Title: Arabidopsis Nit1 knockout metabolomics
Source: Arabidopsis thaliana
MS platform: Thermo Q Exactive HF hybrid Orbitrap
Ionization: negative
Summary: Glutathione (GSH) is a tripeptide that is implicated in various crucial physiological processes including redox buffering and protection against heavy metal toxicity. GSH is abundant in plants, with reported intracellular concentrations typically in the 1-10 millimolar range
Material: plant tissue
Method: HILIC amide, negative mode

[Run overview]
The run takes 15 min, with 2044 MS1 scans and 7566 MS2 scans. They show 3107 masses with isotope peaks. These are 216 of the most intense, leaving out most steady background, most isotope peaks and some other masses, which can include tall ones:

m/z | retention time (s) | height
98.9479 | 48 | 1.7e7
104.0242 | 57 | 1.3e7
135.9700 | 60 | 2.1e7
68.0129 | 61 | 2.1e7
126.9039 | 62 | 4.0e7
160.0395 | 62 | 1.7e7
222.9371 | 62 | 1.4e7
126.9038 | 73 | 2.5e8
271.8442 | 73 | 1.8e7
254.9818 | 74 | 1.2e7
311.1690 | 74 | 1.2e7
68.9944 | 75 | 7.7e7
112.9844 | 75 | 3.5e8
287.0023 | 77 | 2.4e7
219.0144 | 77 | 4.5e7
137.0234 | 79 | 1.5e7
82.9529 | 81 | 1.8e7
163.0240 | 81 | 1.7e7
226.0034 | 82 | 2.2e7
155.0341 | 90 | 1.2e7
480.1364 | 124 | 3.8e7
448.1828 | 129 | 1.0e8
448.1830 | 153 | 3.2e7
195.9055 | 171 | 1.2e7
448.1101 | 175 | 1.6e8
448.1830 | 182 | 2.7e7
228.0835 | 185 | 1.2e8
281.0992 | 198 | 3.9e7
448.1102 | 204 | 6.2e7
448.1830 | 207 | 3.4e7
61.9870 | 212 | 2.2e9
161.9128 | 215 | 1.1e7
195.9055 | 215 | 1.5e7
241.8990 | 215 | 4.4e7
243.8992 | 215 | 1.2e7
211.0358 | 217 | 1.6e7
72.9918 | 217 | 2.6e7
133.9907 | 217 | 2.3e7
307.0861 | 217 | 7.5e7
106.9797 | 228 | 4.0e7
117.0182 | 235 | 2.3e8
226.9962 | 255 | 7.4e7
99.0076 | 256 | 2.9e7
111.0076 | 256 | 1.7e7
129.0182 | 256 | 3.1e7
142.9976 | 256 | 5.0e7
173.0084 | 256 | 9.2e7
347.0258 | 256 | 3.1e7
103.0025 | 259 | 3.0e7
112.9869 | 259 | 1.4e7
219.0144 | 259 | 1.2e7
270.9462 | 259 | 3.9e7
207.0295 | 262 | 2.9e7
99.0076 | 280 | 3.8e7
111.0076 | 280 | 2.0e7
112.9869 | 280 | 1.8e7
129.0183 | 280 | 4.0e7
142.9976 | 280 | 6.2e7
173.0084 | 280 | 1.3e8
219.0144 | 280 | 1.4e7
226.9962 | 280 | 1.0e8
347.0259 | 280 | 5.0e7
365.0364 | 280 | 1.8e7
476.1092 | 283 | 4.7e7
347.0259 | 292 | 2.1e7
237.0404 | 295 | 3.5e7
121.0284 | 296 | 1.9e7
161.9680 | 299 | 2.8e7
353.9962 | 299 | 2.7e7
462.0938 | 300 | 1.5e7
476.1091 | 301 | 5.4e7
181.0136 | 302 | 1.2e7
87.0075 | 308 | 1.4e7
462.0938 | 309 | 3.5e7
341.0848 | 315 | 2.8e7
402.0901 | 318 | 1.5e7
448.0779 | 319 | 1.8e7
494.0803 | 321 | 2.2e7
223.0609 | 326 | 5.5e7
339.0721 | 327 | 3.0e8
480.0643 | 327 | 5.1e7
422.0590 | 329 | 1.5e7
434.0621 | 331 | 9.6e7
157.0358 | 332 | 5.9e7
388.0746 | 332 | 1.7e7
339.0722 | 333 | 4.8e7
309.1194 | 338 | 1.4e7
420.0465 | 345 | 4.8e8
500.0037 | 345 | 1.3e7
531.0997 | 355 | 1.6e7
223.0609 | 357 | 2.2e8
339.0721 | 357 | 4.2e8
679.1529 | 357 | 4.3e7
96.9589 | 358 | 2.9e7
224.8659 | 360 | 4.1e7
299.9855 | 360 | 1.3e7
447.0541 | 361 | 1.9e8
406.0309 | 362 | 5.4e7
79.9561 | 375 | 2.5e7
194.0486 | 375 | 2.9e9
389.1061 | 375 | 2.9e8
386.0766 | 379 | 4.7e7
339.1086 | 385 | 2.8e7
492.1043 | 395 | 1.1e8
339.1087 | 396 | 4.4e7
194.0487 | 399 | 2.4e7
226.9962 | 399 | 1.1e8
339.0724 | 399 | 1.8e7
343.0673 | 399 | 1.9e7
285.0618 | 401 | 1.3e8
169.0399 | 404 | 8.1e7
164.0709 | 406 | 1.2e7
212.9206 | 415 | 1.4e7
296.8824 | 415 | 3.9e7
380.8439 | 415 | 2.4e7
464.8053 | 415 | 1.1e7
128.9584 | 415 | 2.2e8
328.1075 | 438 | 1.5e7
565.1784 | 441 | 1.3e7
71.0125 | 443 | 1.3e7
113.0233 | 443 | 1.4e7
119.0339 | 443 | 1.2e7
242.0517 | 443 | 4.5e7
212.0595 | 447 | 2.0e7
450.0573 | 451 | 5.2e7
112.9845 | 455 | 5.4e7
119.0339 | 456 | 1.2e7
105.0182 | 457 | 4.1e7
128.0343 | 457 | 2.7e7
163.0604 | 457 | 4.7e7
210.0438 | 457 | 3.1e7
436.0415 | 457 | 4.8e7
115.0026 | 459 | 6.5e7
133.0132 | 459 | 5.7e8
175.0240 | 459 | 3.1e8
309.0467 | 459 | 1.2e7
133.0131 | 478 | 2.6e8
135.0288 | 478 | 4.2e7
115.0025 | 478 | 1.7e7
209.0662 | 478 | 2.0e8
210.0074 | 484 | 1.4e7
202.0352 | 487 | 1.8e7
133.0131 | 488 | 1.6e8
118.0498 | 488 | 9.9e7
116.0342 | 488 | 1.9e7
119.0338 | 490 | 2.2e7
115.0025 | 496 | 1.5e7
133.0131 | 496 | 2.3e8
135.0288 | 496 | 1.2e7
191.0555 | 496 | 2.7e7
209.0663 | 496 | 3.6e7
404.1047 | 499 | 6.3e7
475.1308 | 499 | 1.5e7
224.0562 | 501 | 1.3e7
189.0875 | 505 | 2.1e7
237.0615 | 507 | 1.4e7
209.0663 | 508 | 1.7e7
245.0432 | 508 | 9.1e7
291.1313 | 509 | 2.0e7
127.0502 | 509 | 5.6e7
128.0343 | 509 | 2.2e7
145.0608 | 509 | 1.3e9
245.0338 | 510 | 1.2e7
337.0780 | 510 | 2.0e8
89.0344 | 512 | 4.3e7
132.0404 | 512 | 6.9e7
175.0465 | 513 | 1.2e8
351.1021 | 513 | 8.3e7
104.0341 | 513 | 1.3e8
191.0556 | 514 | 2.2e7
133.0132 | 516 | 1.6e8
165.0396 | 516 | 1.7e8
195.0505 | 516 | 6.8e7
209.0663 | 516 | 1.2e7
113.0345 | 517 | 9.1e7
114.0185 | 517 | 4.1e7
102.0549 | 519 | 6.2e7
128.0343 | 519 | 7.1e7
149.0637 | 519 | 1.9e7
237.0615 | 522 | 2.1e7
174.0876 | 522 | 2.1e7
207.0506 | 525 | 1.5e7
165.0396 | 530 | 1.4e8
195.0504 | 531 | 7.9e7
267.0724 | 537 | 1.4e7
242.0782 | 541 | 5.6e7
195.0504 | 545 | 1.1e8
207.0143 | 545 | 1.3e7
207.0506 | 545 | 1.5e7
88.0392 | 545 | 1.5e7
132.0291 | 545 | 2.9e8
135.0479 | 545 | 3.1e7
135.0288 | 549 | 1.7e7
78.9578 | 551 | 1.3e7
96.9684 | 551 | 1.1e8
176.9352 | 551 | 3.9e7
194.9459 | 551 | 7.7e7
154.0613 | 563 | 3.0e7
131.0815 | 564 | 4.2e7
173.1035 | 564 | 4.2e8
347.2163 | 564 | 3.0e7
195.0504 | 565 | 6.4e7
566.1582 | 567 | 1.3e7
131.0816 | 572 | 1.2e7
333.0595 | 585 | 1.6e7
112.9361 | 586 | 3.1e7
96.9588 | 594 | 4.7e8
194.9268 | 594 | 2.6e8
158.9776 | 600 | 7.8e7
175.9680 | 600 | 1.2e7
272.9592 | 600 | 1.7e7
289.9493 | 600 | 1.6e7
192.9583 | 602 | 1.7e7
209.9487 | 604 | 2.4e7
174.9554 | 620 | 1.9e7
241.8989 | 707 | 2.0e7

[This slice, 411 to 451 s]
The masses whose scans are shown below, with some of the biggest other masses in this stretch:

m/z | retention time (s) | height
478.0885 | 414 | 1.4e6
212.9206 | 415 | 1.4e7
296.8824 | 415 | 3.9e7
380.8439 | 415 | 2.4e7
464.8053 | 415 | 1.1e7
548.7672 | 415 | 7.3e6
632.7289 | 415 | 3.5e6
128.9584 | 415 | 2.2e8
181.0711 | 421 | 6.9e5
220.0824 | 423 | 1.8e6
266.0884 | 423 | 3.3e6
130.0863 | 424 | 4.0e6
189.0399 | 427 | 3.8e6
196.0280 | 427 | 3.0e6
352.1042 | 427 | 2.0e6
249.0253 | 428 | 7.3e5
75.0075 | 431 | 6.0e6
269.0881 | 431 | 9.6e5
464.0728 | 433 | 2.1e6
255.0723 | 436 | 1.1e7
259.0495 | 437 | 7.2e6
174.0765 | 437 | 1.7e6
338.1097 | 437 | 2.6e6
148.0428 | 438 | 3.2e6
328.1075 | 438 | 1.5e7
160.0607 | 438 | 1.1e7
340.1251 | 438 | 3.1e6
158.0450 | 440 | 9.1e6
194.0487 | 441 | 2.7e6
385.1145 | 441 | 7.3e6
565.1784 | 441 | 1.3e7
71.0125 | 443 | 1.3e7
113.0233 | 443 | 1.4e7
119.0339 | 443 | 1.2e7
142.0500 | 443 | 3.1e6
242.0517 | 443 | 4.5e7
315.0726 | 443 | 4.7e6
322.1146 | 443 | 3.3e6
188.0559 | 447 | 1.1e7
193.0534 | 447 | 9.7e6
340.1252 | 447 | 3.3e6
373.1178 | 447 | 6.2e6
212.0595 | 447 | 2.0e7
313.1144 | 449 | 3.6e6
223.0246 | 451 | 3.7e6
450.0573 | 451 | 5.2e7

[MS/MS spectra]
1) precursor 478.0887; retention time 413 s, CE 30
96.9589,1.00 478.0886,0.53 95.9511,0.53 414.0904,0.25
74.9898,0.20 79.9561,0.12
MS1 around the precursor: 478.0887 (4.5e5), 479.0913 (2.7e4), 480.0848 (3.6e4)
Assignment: [M-H]-, C15H29NO10S3, C[S+]([O-])CCCCCCCC(=NOS(=O)(=O)O)SC1OC(CO)C(O)C(O)C1O, Glucoibarin [level 2]. Class: Organooxygen compounds.
Annotated peaks: 74.9898 C2H3OS-; 96.9589 HO4S- hydrogen sulfate; 478.0886 precursor

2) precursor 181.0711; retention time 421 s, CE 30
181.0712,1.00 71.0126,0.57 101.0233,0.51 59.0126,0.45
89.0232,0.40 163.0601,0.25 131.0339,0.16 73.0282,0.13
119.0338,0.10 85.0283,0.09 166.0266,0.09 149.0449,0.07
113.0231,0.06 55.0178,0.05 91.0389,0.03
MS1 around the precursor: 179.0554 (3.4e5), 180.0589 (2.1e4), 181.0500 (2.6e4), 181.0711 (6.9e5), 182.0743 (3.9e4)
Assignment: Level 3: C6H14O6 | [M-H]- | Mannitol or isomer | OCC(O)C(O)C(O)C(O)CO. Compound class: Organooxygen compounds.
Annotated peaks: 55.0178 C3H3O-; 59.0126 C2H3O2-; 71.0126 C3H3O2-; 73.0282 C3H5O2-; 85.0283 C4H5O2-; 89.0232 C3H5O3- loss of C3H8O3; 101.0233 C4H5O3-; 113.0231 C5H5O3-; 119.0338 C4H7O4- loss of C2H6O2; 131.0339 C5H7O4-; 149.0449 C5H9O5- loss of CH4O; 163.0601 C6H11O5- loss of H2O; 181.0712 precursor

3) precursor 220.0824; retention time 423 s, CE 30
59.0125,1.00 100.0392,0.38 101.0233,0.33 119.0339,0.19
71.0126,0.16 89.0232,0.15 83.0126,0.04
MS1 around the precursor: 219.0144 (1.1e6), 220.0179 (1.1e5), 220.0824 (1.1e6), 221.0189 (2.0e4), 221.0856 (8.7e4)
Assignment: Neutral formula C8H15NO6 ([M-H]-); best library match N-acetylglucosamine, SMILES CC(O)=NC1C(O)OC(CO)C(O)C1O. The isomer N-Acetyl-D-Mannosamine (CC(=O)NC(C=O)C(O)C(O)C(O)CO) fits about as well. Compound class: Organooxygen compounds.
Annotated peaks: 59.0125 C2H3O2-; 71.0126 C3H3O2-; 83.0126 C4H3O2-; 89.0232 C3H5O3-; 100.0392 C4H6NO2-; 101.0233 C4H5O3-; 119.0339 C4H7O4-

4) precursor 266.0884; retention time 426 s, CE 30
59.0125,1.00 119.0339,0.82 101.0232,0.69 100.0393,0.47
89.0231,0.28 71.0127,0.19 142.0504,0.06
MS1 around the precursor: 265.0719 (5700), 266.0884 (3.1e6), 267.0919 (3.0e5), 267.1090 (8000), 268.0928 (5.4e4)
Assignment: Appears at about the same time as scan 3, and the two masses fit one molecule, C8H15NO6, as [M-H]- there and [M+HCOO]- here. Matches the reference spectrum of N-acetylglucosamine. Formula C8H15NO6, ion [M+HCOO]-, structure CC(O)=NC1C(O)OC(CO)C(O)C1O. The isomer N-Acetyl-D-Mannosamine (CC(=O)NC(C=O)C(O)C(O)C(O)CO) fits about as well. (Organic oxygen compounds / Organooxygen compounds).
Annotated peaks: 59.0125 C2H3O2-; 71.0127 C3H3O2-; 89.0231 C3H5O3-; 100.0393 C4H6NO2-; 101.0232 C4H5O3-; 119.0339 C4H7O4-; 142.0504 C6H8NO3-

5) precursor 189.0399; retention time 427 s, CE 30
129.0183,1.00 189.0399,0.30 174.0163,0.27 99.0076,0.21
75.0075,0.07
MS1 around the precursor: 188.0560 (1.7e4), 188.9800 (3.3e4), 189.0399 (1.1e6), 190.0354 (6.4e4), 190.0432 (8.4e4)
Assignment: Ion formula C7H9O6-; adduct and structure open.
Annotated peaks: 75.0075 C2H3O3-; 99.0076 C4H3O3- loss of C3H6O3; 129.0183 C5H5O4- loss of C2H4O2; 174.0163 C6H6O6-•; 189.0399 precursor

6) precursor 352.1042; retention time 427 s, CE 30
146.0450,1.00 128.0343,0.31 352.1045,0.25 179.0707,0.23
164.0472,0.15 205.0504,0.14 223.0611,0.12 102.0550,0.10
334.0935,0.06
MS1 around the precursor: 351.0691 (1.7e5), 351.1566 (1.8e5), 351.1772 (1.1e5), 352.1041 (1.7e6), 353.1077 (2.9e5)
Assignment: Likely formula C16H19NO8 ([M-H]-, ion C16H18NO8-). Class: Carboxylic acids and derivatives.
Chance of each structure for C16H19NO8 [M-H]-: COc1cc(C=CC(=O)NC(CCC(=O)O)C(=O)O)cc(OC)c1O (in silico) (19%); not listed (81%)
Annotated peaks: 102.0550 C4H8NO2-; 128.0343 C5H6NO3-; 146.0450 C5H8NO4-; 164.0472 C9H8O3-•; 179.0707 C10H11O3-; 205.0504 C11H9O4-; 223.0611 C14H9NO2-•; 352.1045 precursor

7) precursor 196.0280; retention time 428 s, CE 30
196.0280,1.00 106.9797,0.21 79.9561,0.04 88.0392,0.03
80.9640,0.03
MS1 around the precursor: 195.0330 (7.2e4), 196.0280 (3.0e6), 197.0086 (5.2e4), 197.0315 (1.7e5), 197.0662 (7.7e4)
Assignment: Ion formula probably C5H10NO5S-.
Annotated peaks: 80.9640 HO3S-; 88.0392 C3H6NO2-; 106.9797 C2H3O3S- loss of C3H7NO2; 196.0280 precursor

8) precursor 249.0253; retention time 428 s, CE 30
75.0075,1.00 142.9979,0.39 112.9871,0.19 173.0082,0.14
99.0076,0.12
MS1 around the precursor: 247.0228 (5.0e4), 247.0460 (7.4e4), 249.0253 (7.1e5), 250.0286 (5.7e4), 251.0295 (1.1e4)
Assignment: Likely formula C8H10O9 ([M-H]-, ion C8H9O9-).
Chance of each structure for C8H10O9 [M-H]-: bis(2-hydroxyacetyl) 2-hydroxybutanedioate, O=C(CO)OC(=O)CC(O)C(=O)OC(=O)CO (12%); not listed (88%)
Annotated peaks: 75.0075 C2H3O3-; 99.0076 C4H3O3-; 112.9871 C4HO4-; 142.9979 C5H3O5-; 173.0082 C6H5O6- loss of C2H4O3

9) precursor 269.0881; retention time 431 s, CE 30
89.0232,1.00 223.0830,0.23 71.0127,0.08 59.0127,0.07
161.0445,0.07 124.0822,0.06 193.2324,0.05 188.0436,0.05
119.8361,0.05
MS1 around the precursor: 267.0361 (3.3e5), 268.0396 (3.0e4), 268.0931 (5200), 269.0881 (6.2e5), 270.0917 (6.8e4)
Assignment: Ion formula C9H17O9-; adduct and structure open.
Annotated peaks: 59.0127 C2H3O2-; 71.0127 C3H3O2-; 89.0232 C3H5O3-; 161.0445 C6H9O5-

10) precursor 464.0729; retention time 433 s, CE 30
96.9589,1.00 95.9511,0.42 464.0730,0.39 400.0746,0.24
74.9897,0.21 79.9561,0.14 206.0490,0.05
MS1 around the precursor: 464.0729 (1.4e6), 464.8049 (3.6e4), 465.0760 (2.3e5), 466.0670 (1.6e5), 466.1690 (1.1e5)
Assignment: [M-H]-, C14H27NO10S3, C[S+]([O-])CCCCCCC(=NOS(=O)(=O)O)SC1OC(CO)C(O)C(O)C1O, (Methylsulfinyl)hexyl glucosinolate [level 2]. Belongs to Organic oxygen compounds > Organooxygen compounds.
Annotated peaks: 74.9897 C2H3OS-; 96.9589 HO4S- hydrogen sulfate; 464.0730 precursor

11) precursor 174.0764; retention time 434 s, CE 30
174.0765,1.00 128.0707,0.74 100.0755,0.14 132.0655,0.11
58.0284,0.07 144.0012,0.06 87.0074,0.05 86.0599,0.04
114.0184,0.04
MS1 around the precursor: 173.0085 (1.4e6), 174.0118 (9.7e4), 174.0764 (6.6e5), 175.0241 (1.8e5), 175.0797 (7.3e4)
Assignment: Ion formula C7H12NO4-; adduct and structure open.
Annotated peaks: 58.0284 C2H4NO-; 86.0599 C4H8NO- loss of C3H4O3; 87.0074 C3H3O3- loss of C4H9NO; 100.0755 C5H10NO- loss of C2H2O3; 114.0184 C4H4NO3- loss of C3H8O; 128.0707 C6H10NO2- loss of CH2O2; 132.0655 C5H10NO3- loss of C2H2O; 174.0765 precursor

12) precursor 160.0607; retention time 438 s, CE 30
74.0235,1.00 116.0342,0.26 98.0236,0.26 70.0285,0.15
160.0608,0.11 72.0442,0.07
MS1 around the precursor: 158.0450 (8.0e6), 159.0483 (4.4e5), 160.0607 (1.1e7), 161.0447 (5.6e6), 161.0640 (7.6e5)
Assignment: C6H11NO4, [M-H]-, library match (level 2). SMILES CC(O)=NC(C(=O)O)C(C)O.
Annotated peaks: 70.0285 C3H4NO- loss of C3H6O3; 72.0442 C3H6NO- loss of C3H4O3; 74.0235 C2H4NO2- glycinate; 98.0236 C4H4NO2- loss of C2H6O2; 116.0342 C4H6NO3- loss of C2H4O; 160.0608 precursor

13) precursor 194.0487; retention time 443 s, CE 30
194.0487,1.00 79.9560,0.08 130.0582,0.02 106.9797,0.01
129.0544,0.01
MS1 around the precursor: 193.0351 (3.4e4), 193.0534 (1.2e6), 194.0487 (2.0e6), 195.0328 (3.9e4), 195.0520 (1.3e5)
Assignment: [M-H]- of C6H13NO4S; a weak lead is MES, O=S(=O)(O)CCN1CCOCC1 or something close to it.
Chance of each structure for C6H13NO4S [M-H]-: MES, O=S(=O)(O)CCN1CCOCC1 (48%); not listed (52%)
Annotated peaks: 106.9797 C2H3O3S- loss of C4H9NO; 129.0544 C6H9O3- loss of H3NOS; 194.0487 precursor

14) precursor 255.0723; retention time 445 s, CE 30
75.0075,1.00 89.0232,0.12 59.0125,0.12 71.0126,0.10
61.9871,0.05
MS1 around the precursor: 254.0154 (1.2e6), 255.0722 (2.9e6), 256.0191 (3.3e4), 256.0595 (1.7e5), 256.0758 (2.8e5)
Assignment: Ion formula probably C8H15O9-.
Chance of each structure for C8H16O9 [M-H]-: O=C(CO)OC(O)C(O)C(O)C(O)C(O)CO (19%); 2,3,4,5,6,7,8-heptahydroxyoctanoic acid, O=C(O)C(O)C(O)C(O)C(O)C(O)C(O)CO (8%); 2-[(2R,3S,4R,5R)-1,2,3,4,5,6-hexahydroxyhexoxy]acetic acid, O=C(O)COC(O)C(O)C(O)C(O)C(O)CO (7%); not listed (66%)
Annotated peaks: 59.0125 C2H3O2-; 71.0126 C3H3O2-; 75.0075 C2H3O3-; 89.0232 C3H5O3-

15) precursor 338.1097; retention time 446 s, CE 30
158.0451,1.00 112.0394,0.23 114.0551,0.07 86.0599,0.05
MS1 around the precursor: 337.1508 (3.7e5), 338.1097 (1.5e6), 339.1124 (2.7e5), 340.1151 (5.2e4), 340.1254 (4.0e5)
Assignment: Formula candidates: C12H20NO10- 0.88. The first would be C12H21NO10 as [M-H]-. If C12H20NO10-: assigned product ions: 158.0451 C6H8NO4-, 114.0551 C5H8NO2-, 112.0394 C5H6NO2-, 86.0599 C4H8NO-. Mass differences fit C6H12O6 to 158.0451.

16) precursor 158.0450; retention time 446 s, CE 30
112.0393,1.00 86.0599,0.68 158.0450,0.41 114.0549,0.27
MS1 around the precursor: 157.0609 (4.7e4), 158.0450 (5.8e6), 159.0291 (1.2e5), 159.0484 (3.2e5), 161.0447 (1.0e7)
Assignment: Ion formula C6H8NO4-; adduct and structure open.
Annotated peaks: 86.0599 C4H8NO- loss of C2O3; 112.0393 C5H6NO2- loss of CH2O2; 114.0549 C5H8NO2- loss of CO2; 158.0450 precursor

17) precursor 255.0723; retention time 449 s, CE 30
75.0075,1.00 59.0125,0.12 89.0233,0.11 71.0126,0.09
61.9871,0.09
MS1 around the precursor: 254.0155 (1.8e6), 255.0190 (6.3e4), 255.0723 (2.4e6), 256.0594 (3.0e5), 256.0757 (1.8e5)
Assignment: Ion formula probably C8H15O9-.
Chance of each structure for C8H16O9 [M-H]-: O=C(CO)OC(O)C(O)C(O)C(O)C(O)CO (19%); 2,3,4,5,6,7,8-heptahydroxyoctanoic acid, O=C(O)C(O)C(O)C(O)C(O)C(O)C(O)CO (8%); 2-[(2R,3S,4R,5R)-1,2,3,4,5,6-hexahydroxyhexoxy]acetic acid, O=C(O)COC(O)C(O)C(O)C(O)C(O)CO (7%); not listed (66%)
Annotated peaks: 59.0125 C2H3O2-; 71.0126 C3H3O2-; 75.0075 C2H3O3-; 89.0233 C3H5O3-

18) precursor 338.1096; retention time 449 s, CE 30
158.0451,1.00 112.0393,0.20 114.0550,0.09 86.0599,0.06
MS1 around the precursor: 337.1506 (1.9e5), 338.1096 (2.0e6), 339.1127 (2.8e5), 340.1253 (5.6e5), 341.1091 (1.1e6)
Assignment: Formula candidates: C12H20NO10- 0.85; C13H24NO5S2- 0.12. The first would be C12H21NO10 as [M-H]-. If C12H20NO10-: assigned ions: 158.0451 C6H8NO4-, 114.0550 C5H8NO2-, 112.0393 C5H6NO2-, 86.0599 C4H8NO-. Mass differences fit C6H12O6 to 158.0451.

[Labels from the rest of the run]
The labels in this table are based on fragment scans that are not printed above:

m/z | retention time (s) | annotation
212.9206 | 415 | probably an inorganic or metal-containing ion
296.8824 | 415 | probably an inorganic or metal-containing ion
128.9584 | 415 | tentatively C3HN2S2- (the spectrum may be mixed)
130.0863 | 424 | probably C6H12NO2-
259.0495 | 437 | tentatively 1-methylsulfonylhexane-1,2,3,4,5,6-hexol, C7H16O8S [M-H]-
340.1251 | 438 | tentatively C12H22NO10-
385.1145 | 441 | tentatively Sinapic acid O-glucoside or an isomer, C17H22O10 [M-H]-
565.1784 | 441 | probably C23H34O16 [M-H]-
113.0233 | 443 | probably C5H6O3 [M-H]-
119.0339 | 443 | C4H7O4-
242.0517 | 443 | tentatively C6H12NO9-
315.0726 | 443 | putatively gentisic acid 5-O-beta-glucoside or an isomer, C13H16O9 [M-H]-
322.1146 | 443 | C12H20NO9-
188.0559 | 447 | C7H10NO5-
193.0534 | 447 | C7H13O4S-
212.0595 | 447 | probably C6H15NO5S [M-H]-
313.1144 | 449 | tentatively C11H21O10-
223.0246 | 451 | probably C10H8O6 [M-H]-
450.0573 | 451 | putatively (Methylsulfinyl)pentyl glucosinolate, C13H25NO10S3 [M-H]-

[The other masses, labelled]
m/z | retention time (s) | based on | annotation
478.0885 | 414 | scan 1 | putatively Glucoibarin, C15H29NO10S3 [M-H]-
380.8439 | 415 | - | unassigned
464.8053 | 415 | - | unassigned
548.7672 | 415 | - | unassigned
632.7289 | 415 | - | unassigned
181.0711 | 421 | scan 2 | tentatively Mannitol or an isomer, C6H14O6 [M-H]-
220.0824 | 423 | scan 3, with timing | probably [M-H]- of the molecule that gives 266.0884 (putatively N-acetylglucosamine or an isomer)
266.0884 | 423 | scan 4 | putatively N-acetylglucosamine or an isomer, C8H15NO6 [M+HCOO]-
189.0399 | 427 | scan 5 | C7H9O6-
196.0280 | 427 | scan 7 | tentatively C5H10NO5S-
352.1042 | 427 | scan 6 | probably C16H19NO8 [M-H]-
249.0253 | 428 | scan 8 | probably C8H10O9 [M-H]-
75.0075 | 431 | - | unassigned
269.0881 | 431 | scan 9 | C9H17O9-
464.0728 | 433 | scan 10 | putatively (Methylsulfinyl)hexyl glucosinolate, C14H27NO10S3 [M-H]-
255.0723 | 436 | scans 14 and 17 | tentatively C8H15O9-
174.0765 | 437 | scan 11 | C7H12NO4-
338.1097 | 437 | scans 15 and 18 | unassigned
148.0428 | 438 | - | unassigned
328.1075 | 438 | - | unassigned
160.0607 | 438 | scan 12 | putatively CC(O)=NC(C(=O)O)C(C)O, C6H11NO4 [M-H]-
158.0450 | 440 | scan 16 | C6H8NO4-
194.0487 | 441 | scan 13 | tentatively MES or an isomer, C6H13NO4S [M-H]-, usually a lab contaminant
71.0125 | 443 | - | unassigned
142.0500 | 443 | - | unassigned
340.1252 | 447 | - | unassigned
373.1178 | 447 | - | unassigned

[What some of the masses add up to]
- At 423 s, 2 masses probably come from one molecule, putatively N-acetylglucosamine or an isomer (C8H15NO6): 266.0884 [M+HCOO]- and 220.0824 [M-H]-.